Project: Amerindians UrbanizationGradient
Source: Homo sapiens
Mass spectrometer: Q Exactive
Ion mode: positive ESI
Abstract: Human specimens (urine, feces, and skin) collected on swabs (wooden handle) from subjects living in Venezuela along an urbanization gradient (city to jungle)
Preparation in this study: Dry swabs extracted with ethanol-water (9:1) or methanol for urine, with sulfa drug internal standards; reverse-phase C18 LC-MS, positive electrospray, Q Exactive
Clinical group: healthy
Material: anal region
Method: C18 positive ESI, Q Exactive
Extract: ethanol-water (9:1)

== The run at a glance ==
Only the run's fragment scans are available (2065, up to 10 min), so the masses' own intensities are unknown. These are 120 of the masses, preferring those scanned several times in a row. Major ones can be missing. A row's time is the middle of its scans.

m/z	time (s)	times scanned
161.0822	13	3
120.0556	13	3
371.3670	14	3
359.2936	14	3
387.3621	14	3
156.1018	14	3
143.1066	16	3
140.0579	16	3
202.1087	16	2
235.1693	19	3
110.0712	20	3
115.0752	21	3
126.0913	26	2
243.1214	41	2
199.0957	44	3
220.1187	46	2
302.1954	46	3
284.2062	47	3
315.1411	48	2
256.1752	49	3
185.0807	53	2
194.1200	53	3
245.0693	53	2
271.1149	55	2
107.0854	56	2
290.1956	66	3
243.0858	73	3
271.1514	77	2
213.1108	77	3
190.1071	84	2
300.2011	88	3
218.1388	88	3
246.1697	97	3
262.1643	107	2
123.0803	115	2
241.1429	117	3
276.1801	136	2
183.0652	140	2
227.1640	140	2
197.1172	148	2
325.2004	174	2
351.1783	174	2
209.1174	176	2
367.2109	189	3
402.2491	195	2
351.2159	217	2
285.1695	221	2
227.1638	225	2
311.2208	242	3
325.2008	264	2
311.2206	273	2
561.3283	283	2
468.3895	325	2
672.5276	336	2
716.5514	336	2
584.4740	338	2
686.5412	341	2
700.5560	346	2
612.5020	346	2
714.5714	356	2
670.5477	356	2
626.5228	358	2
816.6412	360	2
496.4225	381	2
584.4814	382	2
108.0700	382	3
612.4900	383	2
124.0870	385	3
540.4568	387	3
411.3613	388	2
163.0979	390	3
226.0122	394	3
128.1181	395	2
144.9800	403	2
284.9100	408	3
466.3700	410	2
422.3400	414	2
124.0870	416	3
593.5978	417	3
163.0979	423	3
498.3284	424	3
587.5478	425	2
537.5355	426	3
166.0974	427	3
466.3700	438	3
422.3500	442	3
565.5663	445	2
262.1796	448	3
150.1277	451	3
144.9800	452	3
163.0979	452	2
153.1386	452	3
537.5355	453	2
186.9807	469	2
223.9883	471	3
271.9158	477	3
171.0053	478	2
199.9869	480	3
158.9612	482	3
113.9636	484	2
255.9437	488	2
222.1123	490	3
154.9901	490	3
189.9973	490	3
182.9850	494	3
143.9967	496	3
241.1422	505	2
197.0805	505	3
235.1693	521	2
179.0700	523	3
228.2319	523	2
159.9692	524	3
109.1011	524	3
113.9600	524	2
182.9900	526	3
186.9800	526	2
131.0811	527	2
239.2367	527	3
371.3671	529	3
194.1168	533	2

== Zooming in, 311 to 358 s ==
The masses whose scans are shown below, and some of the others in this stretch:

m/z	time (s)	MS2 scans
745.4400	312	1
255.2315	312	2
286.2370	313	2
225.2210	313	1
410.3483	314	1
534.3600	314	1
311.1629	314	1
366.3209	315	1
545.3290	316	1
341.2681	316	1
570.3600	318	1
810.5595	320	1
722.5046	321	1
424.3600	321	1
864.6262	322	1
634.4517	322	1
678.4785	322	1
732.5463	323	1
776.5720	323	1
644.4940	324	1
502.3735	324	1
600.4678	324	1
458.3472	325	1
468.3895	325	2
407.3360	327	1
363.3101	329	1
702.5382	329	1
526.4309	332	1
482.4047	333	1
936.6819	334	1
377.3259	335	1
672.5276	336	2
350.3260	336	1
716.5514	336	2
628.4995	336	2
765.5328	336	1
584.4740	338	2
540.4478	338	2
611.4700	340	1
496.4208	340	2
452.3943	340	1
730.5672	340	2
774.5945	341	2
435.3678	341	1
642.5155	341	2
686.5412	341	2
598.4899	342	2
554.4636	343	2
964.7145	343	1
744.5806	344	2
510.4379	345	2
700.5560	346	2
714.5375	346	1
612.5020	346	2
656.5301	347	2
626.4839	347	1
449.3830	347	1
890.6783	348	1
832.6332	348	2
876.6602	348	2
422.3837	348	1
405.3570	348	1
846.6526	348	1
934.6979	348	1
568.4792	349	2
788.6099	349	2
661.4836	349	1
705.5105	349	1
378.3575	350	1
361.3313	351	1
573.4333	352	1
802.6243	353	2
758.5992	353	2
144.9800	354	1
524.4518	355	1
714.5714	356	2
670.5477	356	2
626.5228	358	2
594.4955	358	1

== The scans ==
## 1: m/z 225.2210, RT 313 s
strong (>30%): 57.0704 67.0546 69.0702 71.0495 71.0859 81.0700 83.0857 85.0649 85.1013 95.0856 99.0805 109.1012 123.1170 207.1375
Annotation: The ion is C15H29O+.
Fragment ions:
  57.0704 = C4H9+
  67.0546 = C5H7+
  69.0702 = C5H9+
  71.0495 = C4H7O+
  71.0859 = C5H11+
  81.0700 = C6H9+
  83.0857 = C6H11+
  85.0649 = C5H9O+
  85.1013 = C6H13+
  95.0856 = C7H11+
  99.0805 = C6H11O+
  109.1012 = C8H13+
  123.1170 = C9H15+

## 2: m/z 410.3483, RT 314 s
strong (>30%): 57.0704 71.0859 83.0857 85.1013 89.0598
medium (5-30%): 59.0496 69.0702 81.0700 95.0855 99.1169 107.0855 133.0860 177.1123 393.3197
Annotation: Likely formula C21H44O6 ([M+NH4]+, ion C21H48NO6+). Class: Organooxygen compounds.
Fragment ions:
  57.0704 = C4H9+
  59.0496 = C3H7O+
  69.0702 = C5H9+
  71.0859 = C5H11+
  81.0700 = C6H9+
  83.0857 = C6H11+
  85.1013 = C6H13+
  95.0855 = C7H11+
  99.1169 = C7H15+
  107.0855 = C8H11+
  393.3197 = C21H45O6+ loss of NH3

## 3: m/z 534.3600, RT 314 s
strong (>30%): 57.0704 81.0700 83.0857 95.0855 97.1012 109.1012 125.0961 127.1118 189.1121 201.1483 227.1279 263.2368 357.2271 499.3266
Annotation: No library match. Formula: undetermined. Small ions: 127.1118 C8H15O+, 109.1012 C8H13+, 97.1012 C7H13+, 95.0855 C7H11+, 83.0857 C6H11+, 81.0700 C6H9+, 57.0704 C4H9+.

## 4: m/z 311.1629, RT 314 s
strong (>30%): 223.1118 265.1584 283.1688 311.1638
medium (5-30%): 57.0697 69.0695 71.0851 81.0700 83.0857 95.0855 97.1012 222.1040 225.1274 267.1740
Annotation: The ion is C20H23O3+.
Fragment ions:
  57.0697 = C4H9+
  69.0695 = C5H9+
  71.0851 = C5H11+
  81.0700 = C6H9+
  83.0857 = C6H11+
  95.0855 = C7H11+
  97.1012 = C7H13+
  222.1040 = C16H14O+•
  223.1118 = C16H15O+ loss of C4H8O2
  225.1274 = C16H17O+ loss of C4H6O2
  265.1584 = C19H21O+ loss of CH2O2
  267.1740 = C19H23O+ loss of CO2
  283.1688 = C19H23O2+ loss of CO
  311.1638 = C20H23O3+ precursor

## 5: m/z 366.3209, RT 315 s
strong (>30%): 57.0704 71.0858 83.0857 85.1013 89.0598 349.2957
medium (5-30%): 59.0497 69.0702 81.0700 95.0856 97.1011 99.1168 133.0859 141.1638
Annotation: Likely formula C19H40O5 ([M+NH4]+, ion C19H44NO5+). Class: Organooxygen compounds.
Fragment ions:
  57.0704 = C4H9+
  59.0497 = C3H7O+
  69.0702 = C5H9+
  71.0858 = C5H11+
  81.0700 = C6H9+
  83.0857 = C6H11+
  85.1013 = C6H13+
  95.0856 = C7H11+
  97.1011 = C7H13+
  99.1168 = C7H15+
  141.1638 = C10H21+
  349.2957 = C19H41O5+ loss of NH3

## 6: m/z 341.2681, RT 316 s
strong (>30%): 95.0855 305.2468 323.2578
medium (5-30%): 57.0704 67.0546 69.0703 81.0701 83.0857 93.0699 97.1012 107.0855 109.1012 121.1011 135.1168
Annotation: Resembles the [M+H-H2O]+ spectrum of FA 18:1;O2 (m/z 297.2424); the precursor differs by +C2H4O. That gives C20H37O4+. The formula is firmer than the structure.
Fragment ions:
  57.0704 = C4H9+
  67.0546 = C5H7+
  69.0703 = C5H9+
  81.0701 = C6H9+
  83.0857 = C6H11+
  93.0699 = C7H9+
  95.0855 = C7H11+
  97.1012 = C7H13+
  107.0855 = C8H11+
  109.1012 = C8H13+
  135.1168 = C10H15+
  305.2468 = C20H33O2+ loss of 2 H2O
  323.2578 = C20H35O3+ loss of H2O

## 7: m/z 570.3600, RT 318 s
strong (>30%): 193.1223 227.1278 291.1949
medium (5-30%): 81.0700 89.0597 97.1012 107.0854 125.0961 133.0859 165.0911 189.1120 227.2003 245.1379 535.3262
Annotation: The ion is C28H53NNaO9+. This ion alone may not settle the call.
Fragment ions:
  81.0700 = C6H9+
  89.0597 = C4H9O2+
  97.1012 = C7H13+
  107.0854 = C8H11+
  133.0859 = C6H13O3+
  165.0911 = C10H13O2+
  189.1120 = C9H17O4+
  193.1223 = C12H17O2+
  227.1278 = C12H19O4+
  227.2003 = C14H27O2+
  245.1379 = C12H21O5+
  291.1949 = C18H27O3+

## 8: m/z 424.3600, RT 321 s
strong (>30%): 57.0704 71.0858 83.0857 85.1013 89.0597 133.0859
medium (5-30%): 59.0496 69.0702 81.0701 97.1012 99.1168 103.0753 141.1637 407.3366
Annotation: Likely formula C22H46O6 ([M+NH4]+, ion C22H50NO6+). Class: Organooxygen compounds.
Fragment ions:
  57.0704 = C4H9+
  59.0496 = C3H7O+
  69.0702 = C5H9+
  71.0858 = C5H11+
  81.0701 = C6H9+
  83.0857 = C6H11+
  85.1013 = C6H13+
  97.1012 = C7H13+
  99.1168 = C7H15+
  103.0753 = C5H11O2+
  141.1637 = C10H21+
  407.3366 = C22H47O6+ loss of NH3

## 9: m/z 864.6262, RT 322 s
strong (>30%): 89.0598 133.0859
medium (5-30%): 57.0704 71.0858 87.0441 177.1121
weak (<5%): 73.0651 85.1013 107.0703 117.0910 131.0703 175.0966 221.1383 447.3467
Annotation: Likely formula C42H86O16 ([M+NH4]+, ion C42H90NO16+). Class: Organooxygen compounds.
Fragment ions:
  57.0704 = C4H9+
  71.0858 = C5H11+
  73.0651 = C4H9O+
  87.0441 = C4H7O2+
  89.0598 = C4H9O2+
  131.0703 = C6H11O3+
  133.0859 = C6H13O3+
  177.1121 = C8H17O4+

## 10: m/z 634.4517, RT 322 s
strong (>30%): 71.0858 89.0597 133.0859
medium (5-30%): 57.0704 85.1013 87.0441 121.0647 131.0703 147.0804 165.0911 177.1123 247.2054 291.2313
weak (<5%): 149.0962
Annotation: C33H60O10, seen as [M+NH4]+. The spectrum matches Nonoxynol-9, CCCCCCCCCc1ccc(OCCOCCOCCOCCOCCOCCOCCOCCOCCO)cc1 (MSI level 2). A positional isomer or stereoisomer could give the same spectrum. Compound class: Benzenoids / Phenol ethers.
Fragment ions:
  57.0704 = C4H9+ (*CCCC)
  71.0858 = C5H11+ (*CCCCC)
  85.1013 = C6H13+ (*CCCCCC)
  87.0441 = C4H7O2+
  89.0597 = C4H9O2+ (*CCOCCO)
  121.0647 = C8H9O+
  131.0703 = C6H11O3+
  133.0859 = C6H13O3+ (*CCOCCOCCO)
  147.0804 = C10H11O+
  149.0962 = C10H13O+
  165.0911 = C10H13O2+
  177.1123 = C8H17O4+ (*CCOCCOCCOCCO)
  247.2054 = C17H27O+ (*CCOc1ccc(CCCCCCCCC)cc1)
  291.2313 = C19H31O2+ (*CCOCCOc1ccc(CCCCCCCCC)cc1)

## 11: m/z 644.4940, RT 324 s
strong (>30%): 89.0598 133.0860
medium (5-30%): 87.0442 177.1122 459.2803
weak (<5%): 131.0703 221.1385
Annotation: Level 3: related to the [M+NH4]+ ion of Polidocanol, CCCCCCCCCCCCOCCOCCOCCOCCOCCOCCOCCOCCOCCO, with +C2H4O (+44.0262 Da). Formula C32H66O11, [M+NH4]+. The formula is firmer than the structure.
Fragment ions:
  87.0442 = C4H7O2+
  89.0598 = C4H9O2+
  131.0703 = C6H11O3+
  133.0860 = C6H13O3+
  177.1122 = C8H17O4+
  221.1385 = C10H21O5+
  459.2803 = C20H43O11+

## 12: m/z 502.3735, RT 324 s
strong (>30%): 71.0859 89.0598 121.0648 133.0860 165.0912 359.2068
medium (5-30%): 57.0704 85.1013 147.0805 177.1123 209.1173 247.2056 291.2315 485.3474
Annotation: The ion is C27H52NO7+. Class: Benzene and substituted derivatives.
Fragment ions:
  57.0704 = C4H9+
  71.0859 = C5H11+
  85.1013 = C6H13+
  121.0648 = C8H9O+
  147.0805 = C10H11O+
  165.0912 = C10H13O2+
  209.1173 = C12H17O3+
  247.2056 = C17H27O+
  359.2068 = C18H31O7+
  485.3474 = C27H49O7+ loss of NH3

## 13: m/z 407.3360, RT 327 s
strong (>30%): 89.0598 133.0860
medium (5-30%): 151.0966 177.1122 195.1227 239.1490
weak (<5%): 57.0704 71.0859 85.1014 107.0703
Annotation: Neutral formula C22H46O6 ([M+H]+); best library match Laureth-5, SMILES CCCCCCCCCCCCOCCOCCOCCOCCOCCO. Chain, branch and double-bond positions are not determined. Class: Organic oxygen compounds > Organooxygen compounds.
Fragment ions:
  57.0704 = C4H9+
  71.0859 = C5H11+
  85.1014 = C6H13+
  151.0966 = C6H15O4+
  195.1227 = C8H19O5+
  239.1490 = C10H23O6+

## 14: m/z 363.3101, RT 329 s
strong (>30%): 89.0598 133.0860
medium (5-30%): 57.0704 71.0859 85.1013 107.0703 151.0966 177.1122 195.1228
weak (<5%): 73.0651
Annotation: Neutral formula C20H42O5 ([M+H]+); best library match 3,6,9,12-Tetraoxatetracosan-1-ol, SMILES CCCCCCCCCCCCOCCOCCOCCOCCO. Chain, branch and double-bond positions are not determined.
Fragment ions:
  57.0704 = C4H9+
  71.0859 = C5H11+
  73.0651 = C4H9O+
  85.1013 = C6H13+
  107.0703 = C4H11O3+
  151.0966 = C6H15O4+
  195.1228 = C8H19O5+

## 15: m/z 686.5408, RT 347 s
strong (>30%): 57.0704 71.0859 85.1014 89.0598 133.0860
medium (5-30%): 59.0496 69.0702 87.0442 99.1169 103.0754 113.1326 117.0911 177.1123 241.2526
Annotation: [M+NH4]+ of C35H72O11; a weak lead is CCCCCCCCCCCCCCCOCCOCCOCCOCCOCCOCCOCCOCCOCCOCCO or something close to it. Class: Organooxygen compounds.
Fragment ions:
  57.0704 = C4H9+
  59.0496 = C3H7O+
  69.0702 = C5H9+
  71.0859 = C5H11+
  85.1014 = C6H13+
  87.0442 = C4H7O2+
  89.0598 = C4H9O2+
  99.1169 = C7H15+
  103.0754 = C5H11O2+
  113.1326 = C8H17+
  117.0911 = C6H13O2+
  133.0860 = C6H13O3+
  177.1123 = C8H17O4+
  241.2526 = C16H33O+
Candidates for C35H72O11 [M+NH4]+, with the chance of each:
  CCCCCCCCCCCCCCCOCCOCCOCCOCCOCCOCCOCCOCCOCCOCCO 40%
  none of these 60%

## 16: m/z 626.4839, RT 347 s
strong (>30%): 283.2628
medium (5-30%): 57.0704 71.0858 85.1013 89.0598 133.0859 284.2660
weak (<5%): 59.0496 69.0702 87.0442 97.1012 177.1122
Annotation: [M+NH4]+ of C32H64O10; probably CCCCCCCCCCCCCCCC(=O)OCCOCCOCCOCCOCCOCCOCCOCCO or a near isomer. Class: Fatty Acyls.
Fragment ions:
  57.0704 = C4H9+
  71.0858 = C5H11+
  85.1013 = C6H13+
  87.0442 = C4H7O2+
  89.0598 = C4H9O2+
  133.0859 = C6H13O3+
  283.2628 = C18H35O2+

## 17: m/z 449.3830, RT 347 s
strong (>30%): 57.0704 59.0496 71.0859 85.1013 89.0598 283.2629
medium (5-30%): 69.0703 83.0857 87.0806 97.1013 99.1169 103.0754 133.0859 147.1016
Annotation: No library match. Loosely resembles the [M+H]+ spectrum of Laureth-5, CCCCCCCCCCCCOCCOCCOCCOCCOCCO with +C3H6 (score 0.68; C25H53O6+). Ranked ion formulas (unconfirmed): C25H53O6+, score 0.45. Small ions: 147.1016 C7H15O3+, 103.0754 C5H11O2+, 99.1169 C7H15+, 97.1013 C7H13+, 89.0598 C4H9O2+, 87.0806 C5H11O+, 85.1013 C6H13+, 83.0857 C6H11+, 71.0859 C5H11+, 69.0703 C5H9+, 59.0496 C3H7O+, 57.0704 C4H9+.

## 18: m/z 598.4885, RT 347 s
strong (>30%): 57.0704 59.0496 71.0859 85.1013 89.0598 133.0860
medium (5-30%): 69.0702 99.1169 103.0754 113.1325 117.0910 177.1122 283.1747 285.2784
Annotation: [M+NH4]+ of C31H64O9; a weak lead is CCCCCCCCCCCCCCCOCCOCCOCCOCCOCCOCCOCCOCCO or something close to it. Class: Organooxygen compounds.
Fragment ions:
  57.0704 = C4H9+
  59.0496 = C3H7O+
  69.0702 = C5H9+
  71.0859 = C5H11+
  85.1013 = C6H13+
  99.1169 = C7H15+
  103.0754 = C5H11O2+
  113.1325 = C8H17+
  117.0910 = C6H13O2+
  283.1747 = C12H27O7+
  285.2784 = C18H37O2+

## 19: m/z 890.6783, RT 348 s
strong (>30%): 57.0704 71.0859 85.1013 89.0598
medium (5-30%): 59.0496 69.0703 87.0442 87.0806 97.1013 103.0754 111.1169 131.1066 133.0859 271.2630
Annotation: [M+NH4]+ of C45H92O15; a weak lead is CCCCCCCCCCCCCCCCCOCCOCCOCCOCCOCCOCCOCCOCCOCCOCCOCCOCCOCCOCCO or something close to it.
Fragment ions:
  57.0704 = C4H9+
  59.0496 = C3H7O+
  69.0703 = C5H9+
  71.0859 = C5H11+
  85.1013 = C6H13+
  87.0442 = C4H7O2+
  87.0806 = C5H11O+
  89.0598 = C4H9O2+
  97.1013 = C7H13+
  103.0754 = C5H11O2+
  111.1169 = C8H15+
  131.1066 = C7H15O2+
  133.0859 = C6H13O3+
  271.2630 = C17H35O2+

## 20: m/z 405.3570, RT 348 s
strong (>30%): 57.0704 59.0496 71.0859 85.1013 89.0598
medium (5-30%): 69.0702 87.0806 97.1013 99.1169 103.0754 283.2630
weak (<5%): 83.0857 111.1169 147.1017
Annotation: Likely formula C23H48O5 ([M+H]+, ion C23H49O5+).
Fragment ions:
  57.0704 = C4H9+
  59.0496 = C3H7O+
  69.0702 = C5H9+
  71.0859 = C5H11+
  85.1013 = C6H13+
  87.0806 = C5H11O+
  97.1013 = C7H13+
  99.1169 = C7H15+
  103.0754 = C5H11O2+
  111.1169 = C8H15+

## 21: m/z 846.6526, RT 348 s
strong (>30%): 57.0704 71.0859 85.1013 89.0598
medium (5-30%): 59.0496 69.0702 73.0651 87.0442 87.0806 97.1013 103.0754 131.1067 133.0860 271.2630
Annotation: Likely formula C43H88O14 ([M+NH4]+, ion C43H92NO14+). Class: Organooxygen compounds.
Fragment ions:
  57.0704 = C4H9+
  59.0496 = C3H7O+
  69.0702 = C5H9+
  71.0859 = C5H11+
  73.0651 = C4H9O+
  85.1013 = C6H13+
  87.0442 = C4H7O2+
  87.0806 = C5H11O+
  89.0598 = C4H9O2+
  97.1013 = C7H13+
  103.0754 = C5H11O2+
  131.1067 = C7H15O2+
  133.0860 = C6H13O3+
  271.2630 = C17H35O2+

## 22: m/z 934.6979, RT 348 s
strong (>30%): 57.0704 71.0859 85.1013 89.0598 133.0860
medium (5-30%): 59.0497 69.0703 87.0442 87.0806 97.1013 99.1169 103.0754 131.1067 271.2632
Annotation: Likely formula C47H96O16 ([M+NH4]+, ion C47H100NO16+).
Fragment ions:
  57.0704 = C4H9+
  59.0497 = C3H7O+
  69.0703 = C5H9+
  71.0859 = C5H11+
  85.1013 = C6H13+
  87.0442 = C4H7O2+
  87.0806 = C5H11O+
  89.0598 = C4H9O2+
  97.1013 = C7H13+
  99.1169 = C7H15+
  103.0754 = C5H11O2+
  131.1067 = C7H15O2+
  133.0860 = C6H13O3+
  271.2632 = C17H35O2+

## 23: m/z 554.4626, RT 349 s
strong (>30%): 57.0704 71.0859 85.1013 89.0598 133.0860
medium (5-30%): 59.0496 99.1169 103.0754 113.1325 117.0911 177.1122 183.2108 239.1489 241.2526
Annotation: [M+NH4]+ of C29H60O8; a weak lead is CCCCCCCCCCCCCCCOCCOCCOCCOCCOCCOCCOCCO or something close to it. Class: Organooxygen compounds.
Fragment ions:
  57.0704 = C4H9+
  59.0496 = C3H7O+
  71.0859 = C5H11+
  85.1013 = C6H13+
  99.1169 = C7H15+
  103.0754 = C5H11O2+
  113.1325 = C8H17+
  117.0911 = C6H13O2+
  183.2108 = C13H27+
  239.1489 = C10H23O6+
  241.2526 = C16H33O+

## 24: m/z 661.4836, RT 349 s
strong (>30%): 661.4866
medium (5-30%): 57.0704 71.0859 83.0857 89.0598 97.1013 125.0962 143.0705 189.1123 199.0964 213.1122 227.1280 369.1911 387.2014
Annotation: Likely formula C34H70O10 ([M+Na]+, ion C34H70NaO10+). Class: Organooxygen compounds. This ion alone may not settle the call.
Fragment ions:
  57.0704 = C4H9+
  71.0859 = C5H11+
  83.0857 = C6H11+
  97.1013 = C7H13+
  143.0705 = C7H11O3+
  189.1123 = C9H17O4+
  199.0964 = C10H15O4+
  213.1122 = C11H17O4+
  227.1280 = C12H19O4+
  661.4866 = C34H70NaO10+ precursor

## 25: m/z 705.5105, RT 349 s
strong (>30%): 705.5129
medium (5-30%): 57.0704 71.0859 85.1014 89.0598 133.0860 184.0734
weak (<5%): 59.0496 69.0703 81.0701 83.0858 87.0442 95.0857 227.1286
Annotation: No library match. Formula: undetermined. Small ions: 133.0860 C6H13O3+, 95.0857 C7H11+, 89.0598 C4H9O2+, 87.0442 C4H7O2+, 85.1014 C6H13+, 83.0858 C6H11+, 81.0701 C6H9+, 71.0859 C5H11+, 69.0703 C5H9+, 59.0496 C3H7O+, 57.0704 C4H9+.

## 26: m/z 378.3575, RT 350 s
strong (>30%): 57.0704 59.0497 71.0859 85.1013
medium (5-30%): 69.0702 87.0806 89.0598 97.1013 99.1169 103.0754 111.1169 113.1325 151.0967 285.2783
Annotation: [M+NH4]+ of C21H44O4; a weak lead is 1-[1-(1-dodecoxypropan-2-yloxy)propan-2-yloxy]propan-2-ol, CCCCCCCCCCCCOCC(C)OCC(C)OCC(C)O or something close to it. Class: Organooxygen compounds.
Fragment ions:
  57.0704 = C4H9+
  59.0497 = C3H7O+
  69.0702 = C5H9+
  71.0859 = C5H11+
  85.1013 = C6H13+
  87.0806 = C5H11O+
  97.1013 = C7H13+
  99.1169 = C7H15+
  103.0754 = C5H11O2+
  111.1169 = C8H15+
  113.1325 = C8H17+
  151.0967 = C6H15O4+
  285.2783 = C18H37O2+

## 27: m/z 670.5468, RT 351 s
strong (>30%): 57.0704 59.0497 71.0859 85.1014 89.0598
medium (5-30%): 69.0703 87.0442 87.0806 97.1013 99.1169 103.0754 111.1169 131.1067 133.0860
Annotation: Likely formula C35H72O10 ([M+NH4]+, ion C35H76NO10+). Class: Organooxygen compounds. A better scan would help confirm this.
Fragment ions:
  57.0704 = C4H9+
  59.0497 = C3H7O+
  69.0703 = C5H9+
  71.0859 = C5H11+
  85.1014 = C6H13+
  87.0442 = C4H7O2+
  87.0806 = C5H11O+
  97.1013 = C7H13+
  99.1169 = C7H15+
  103.0754 = C5H11O2+
  111.1169 = C8H15+
  131.1067 = C7H15O2+
Candidates for C35H72O10 [M+NH4]+, with the chance of each:
  CCCCCCCCCCCCOCC(C)OCC(C)OCC(C)OCC(C)OCC(C)OCCOCCOCCOCCO 44%
  none of these 56%

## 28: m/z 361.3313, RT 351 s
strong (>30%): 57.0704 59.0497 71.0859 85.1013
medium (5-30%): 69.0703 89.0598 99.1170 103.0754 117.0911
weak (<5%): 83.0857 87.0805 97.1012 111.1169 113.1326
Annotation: Appears at about the same time as scan 26, and together they fit one molecule, C21H44O4, as [M+NH4]+ there and [M+H]+ here. [M+H]+ of C21H44O4; a weak lead is 1-[1-(1-dodecoxypropan-2-yloxy)propan-2-yloxy]propan-2-ol, CCCCCCCCCCCCOCC(C)OCC(C)OCC(C)O or something close to it. Class: Organooxygen compounds.
Fragment ions:
  57.0704 = C4H9+
  59.0497 = C3H7O+
  69.0703 = C5H9+
  71.0859 = C5H11+
  85.1013 = C6H13+
  99.1170 = C7H15+
  103.0754 = C5H11O2+
  117.0911 = C6H13O2+

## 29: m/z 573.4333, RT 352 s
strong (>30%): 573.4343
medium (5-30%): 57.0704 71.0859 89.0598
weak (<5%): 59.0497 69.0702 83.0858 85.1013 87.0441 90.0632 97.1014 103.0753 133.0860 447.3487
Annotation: Likely formula C30H62O8 ([M+Na]+, ion C30H62NaO8+). This ion alone may not settle the call.
Fragment ions:
  57.0704 = C4H9+
  59.0497 = C3H7O+
  69.0702 = C5H9+
  71.0859 = C5H11+
  83.0858 = C6H11+
  85.1013 = C6H13+
  87.0441 = C4H7O2+
  97.1014 = C7H13+
  103.0753 = C5H11O2+
  573.4343 = C30H62NaO8+ precursor

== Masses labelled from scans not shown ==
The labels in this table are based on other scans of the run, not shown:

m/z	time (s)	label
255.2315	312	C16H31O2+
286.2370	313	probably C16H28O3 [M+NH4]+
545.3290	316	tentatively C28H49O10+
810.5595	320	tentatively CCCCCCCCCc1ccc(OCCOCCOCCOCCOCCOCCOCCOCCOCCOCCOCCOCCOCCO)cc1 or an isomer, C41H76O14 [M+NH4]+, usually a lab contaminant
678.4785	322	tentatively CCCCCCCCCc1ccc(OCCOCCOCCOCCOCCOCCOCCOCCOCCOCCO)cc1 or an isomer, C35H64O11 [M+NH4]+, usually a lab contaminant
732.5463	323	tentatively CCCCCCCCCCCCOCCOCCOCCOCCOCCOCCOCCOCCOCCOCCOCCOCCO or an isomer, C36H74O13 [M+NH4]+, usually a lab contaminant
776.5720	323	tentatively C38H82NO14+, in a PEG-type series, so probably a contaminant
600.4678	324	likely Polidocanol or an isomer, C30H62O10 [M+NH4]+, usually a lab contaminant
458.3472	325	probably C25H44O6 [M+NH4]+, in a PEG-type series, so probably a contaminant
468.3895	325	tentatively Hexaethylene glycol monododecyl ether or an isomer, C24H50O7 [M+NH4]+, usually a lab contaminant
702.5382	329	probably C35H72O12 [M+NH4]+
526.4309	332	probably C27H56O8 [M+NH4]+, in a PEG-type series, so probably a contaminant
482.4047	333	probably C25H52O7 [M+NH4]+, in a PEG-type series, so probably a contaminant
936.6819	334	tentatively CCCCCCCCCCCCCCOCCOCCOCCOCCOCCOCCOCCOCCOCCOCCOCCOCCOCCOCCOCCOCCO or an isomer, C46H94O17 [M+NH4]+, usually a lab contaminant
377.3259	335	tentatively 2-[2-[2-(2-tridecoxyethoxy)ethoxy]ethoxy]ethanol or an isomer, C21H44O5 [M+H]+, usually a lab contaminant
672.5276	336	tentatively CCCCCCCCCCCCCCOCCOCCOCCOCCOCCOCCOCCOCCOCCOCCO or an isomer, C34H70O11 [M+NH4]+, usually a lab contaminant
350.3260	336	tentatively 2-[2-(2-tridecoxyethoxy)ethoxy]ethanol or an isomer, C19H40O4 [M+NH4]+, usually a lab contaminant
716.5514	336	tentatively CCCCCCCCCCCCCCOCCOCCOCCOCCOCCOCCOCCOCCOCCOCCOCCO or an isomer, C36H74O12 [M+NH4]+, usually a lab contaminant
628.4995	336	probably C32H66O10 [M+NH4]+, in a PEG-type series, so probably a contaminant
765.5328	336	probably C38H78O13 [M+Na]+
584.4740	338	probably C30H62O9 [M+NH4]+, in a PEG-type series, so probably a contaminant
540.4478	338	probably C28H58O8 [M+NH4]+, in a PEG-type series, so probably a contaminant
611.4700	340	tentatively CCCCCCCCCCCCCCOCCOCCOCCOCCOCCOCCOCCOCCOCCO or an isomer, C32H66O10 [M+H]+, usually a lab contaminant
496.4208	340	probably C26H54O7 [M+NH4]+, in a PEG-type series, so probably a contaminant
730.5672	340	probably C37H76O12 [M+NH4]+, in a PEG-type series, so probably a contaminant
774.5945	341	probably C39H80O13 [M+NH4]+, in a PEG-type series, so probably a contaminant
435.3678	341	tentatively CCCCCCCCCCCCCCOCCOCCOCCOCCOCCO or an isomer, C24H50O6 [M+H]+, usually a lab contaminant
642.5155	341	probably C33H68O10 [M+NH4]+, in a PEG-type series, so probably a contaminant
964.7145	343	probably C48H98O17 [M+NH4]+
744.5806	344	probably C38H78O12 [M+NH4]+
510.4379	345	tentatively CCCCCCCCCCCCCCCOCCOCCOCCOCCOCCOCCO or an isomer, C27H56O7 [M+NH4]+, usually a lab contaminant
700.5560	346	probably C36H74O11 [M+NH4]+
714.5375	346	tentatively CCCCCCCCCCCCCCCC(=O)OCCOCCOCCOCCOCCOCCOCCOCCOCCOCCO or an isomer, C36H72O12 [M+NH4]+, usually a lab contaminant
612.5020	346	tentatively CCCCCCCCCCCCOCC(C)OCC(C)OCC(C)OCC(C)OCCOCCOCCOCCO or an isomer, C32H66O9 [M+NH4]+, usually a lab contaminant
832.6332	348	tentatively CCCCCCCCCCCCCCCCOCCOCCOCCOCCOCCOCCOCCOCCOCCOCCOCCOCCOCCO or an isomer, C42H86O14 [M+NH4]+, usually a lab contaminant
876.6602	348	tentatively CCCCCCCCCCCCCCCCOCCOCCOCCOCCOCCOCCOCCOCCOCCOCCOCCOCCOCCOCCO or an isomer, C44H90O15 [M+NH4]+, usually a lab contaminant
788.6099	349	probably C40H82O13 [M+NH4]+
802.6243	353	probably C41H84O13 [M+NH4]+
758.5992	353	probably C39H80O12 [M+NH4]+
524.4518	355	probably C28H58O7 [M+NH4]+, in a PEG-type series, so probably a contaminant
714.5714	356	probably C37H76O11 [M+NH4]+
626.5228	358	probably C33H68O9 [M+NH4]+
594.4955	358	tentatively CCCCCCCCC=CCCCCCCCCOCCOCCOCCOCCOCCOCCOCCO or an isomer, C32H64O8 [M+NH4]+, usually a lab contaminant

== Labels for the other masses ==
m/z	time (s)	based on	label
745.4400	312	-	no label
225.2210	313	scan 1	C15H29O+
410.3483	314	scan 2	probably C21H44O6 [M+NH4]+
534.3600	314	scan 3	no label
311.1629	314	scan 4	C20H23O3+
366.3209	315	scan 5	probably C19H40O5 [M+NH4]+
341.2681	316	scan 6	C20H37O4+
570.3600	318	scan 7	probably C28H53NNaO9+
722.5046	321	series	probably a PEG-type polymer or detergent, one of a series 44.026 Da apart in neutral mass
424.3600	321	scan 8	probably C22H46O6 [M+NH4]+
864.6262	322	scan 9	probably C42H86O16 [M+NH4]+, in a PEG-type series, so probably a contaminant
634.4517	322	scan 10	putatively Nonoxynol-9, C33H60O10 [M+NH4]+, usually a lab contaminant
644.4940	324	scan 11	probably C32H66O11 [M+NH4]+, in a PEG-type series, so probably a contaminant
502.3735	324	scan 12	C27H52NO7+, in a PEG-type series, so probably a contaminant
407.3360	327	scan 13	putatively Laureth-5 or an isomer, C22H46O6 [M+H]+, usually a lab contaminant
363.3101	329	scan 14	putatively 3,6,9,12-Tetraoxatetracosan-1-ol or an isomer, C20H42O5 [M+H]+, usually a lab contaminant
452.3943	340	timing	probably [M+NH4]+ of the molecule that gives 435.3678 (tentatively CCCCCCCCCCCCCCOCCOCCOCCOCCOCCO or an isomer), usually a lab contaminant
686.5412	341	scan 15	tentatively CCCCCCCCCCCCCCCOCCOCCOCCOCCOCCOCCOCCOCCOCCOCCO or an isomer, C35H72O11 [M+NH4]+, usually a lab contaminant
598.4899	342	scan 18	tentatively CCCCCCCCCCCCCCCOCCOCCOCCOCCOCCOCCOCCOCCO or an isomer, C31H64O9 [M+NH4]+, usually a lab contaminant
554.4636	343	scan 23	tentatively CCCCCCCCCCCCCCCOCCOCCOCCOCCOCCOCCOCCO or an isomer, C29H60O8 [M+NH4]+, usually a lab contaminant
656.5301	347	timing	probably [M+NH4]+ of the molecule that gives 661.4836 (C34H70O10)
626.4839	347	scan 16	likely CCCCCCCCCCCCCCCC(=O)OCCOCCOCCOCCOCCOCCOCCOCCO or an isomer, C32H64O10 [M+NH4]+, usually a lab contaminant
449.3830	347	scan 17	no label
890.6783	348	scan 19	tentatively CCCCCCCCCCCCCCCCCOCCOCCOCCOCCOCCOCCOCCOCCOCCOCCOCCOCCOCCOCCO or an isomer, C45H92O15 [M+NH4]+, usually a lab contaminant
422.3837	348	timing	probably [M+NH4]+ of the molecule that gives 405.3570 (C23H48O5)
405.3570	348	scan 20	probably C23H48O5 [M+H]+
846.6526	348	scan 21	probably C43H88O14 [M+NH4]+
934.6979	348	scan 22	probably C47H96O16 [M+NH4]+
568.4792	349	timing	probably [M+NH4]+ of the molecule that gives 573.4333 (C30H62O8)
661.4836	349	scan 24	probably C34H70O10 [M+Na]+
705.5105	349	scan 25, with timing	probably [M+Na]+ of the molecule that gives 700.5560 (C36H74O11)
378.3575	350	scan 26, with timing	probably [M+NH4]+ of the molecule that gives 361.3313 (C21H44O4), usually a lab contaminant
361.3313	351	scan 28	tentatively 1-[1-(1-dodecoxypropan-2-yloxy)propan-2-yloxy]propan-2-ol or an isomer, C21H44O4 [M+H]+, usually a lab contaminant
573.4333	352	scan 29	probably C30H62O8 [M+Na]+
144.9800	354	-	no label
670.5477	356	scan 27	probably C35H72O10 [M+NH4]+

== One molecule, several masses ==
- At 341 s, 2 masses probably come from one molecule, tentatively CCCCCCCCCCCCCCOCCOCCOCCOCCOCCO or an isomer (C24H50O6), usually a lab contaminant: 435.3678 [M+H]+ and 452.3943 [M+NH4]+.
- At 346 s, 2 masses probably come from one molecule, C36H74O11: 700.5560 [M+NH4]+ and 705.5105 [M+Na]+.
- At 348 s, 2 masses probably come from one molecule, C23H48O5: 405.3570 [M+H]+ and 422.3837 [M+NH4]+.
- At 349 s, 2 masses probably come from one molecule, C34H70O10: 661.4836 [M+Na]+ and 656.5301 [M+NH4]+.
- At 351 s, 2 masses probably come from one molecule, tentatively 1-[1-(1-dodecoxypropan-2-yloxy)propan-2-yloxy]propan-2-ol or an isomer (C21H44O4), usually a lab contaminant: 361.3313 [M+H]+ and 378.3575 [M+NH4]+.
- At 352 s, 2 masses probably come from one molecule, C30H62O8: 573.4333 [M+Na]+ and 568.4792 [M+NH4]+.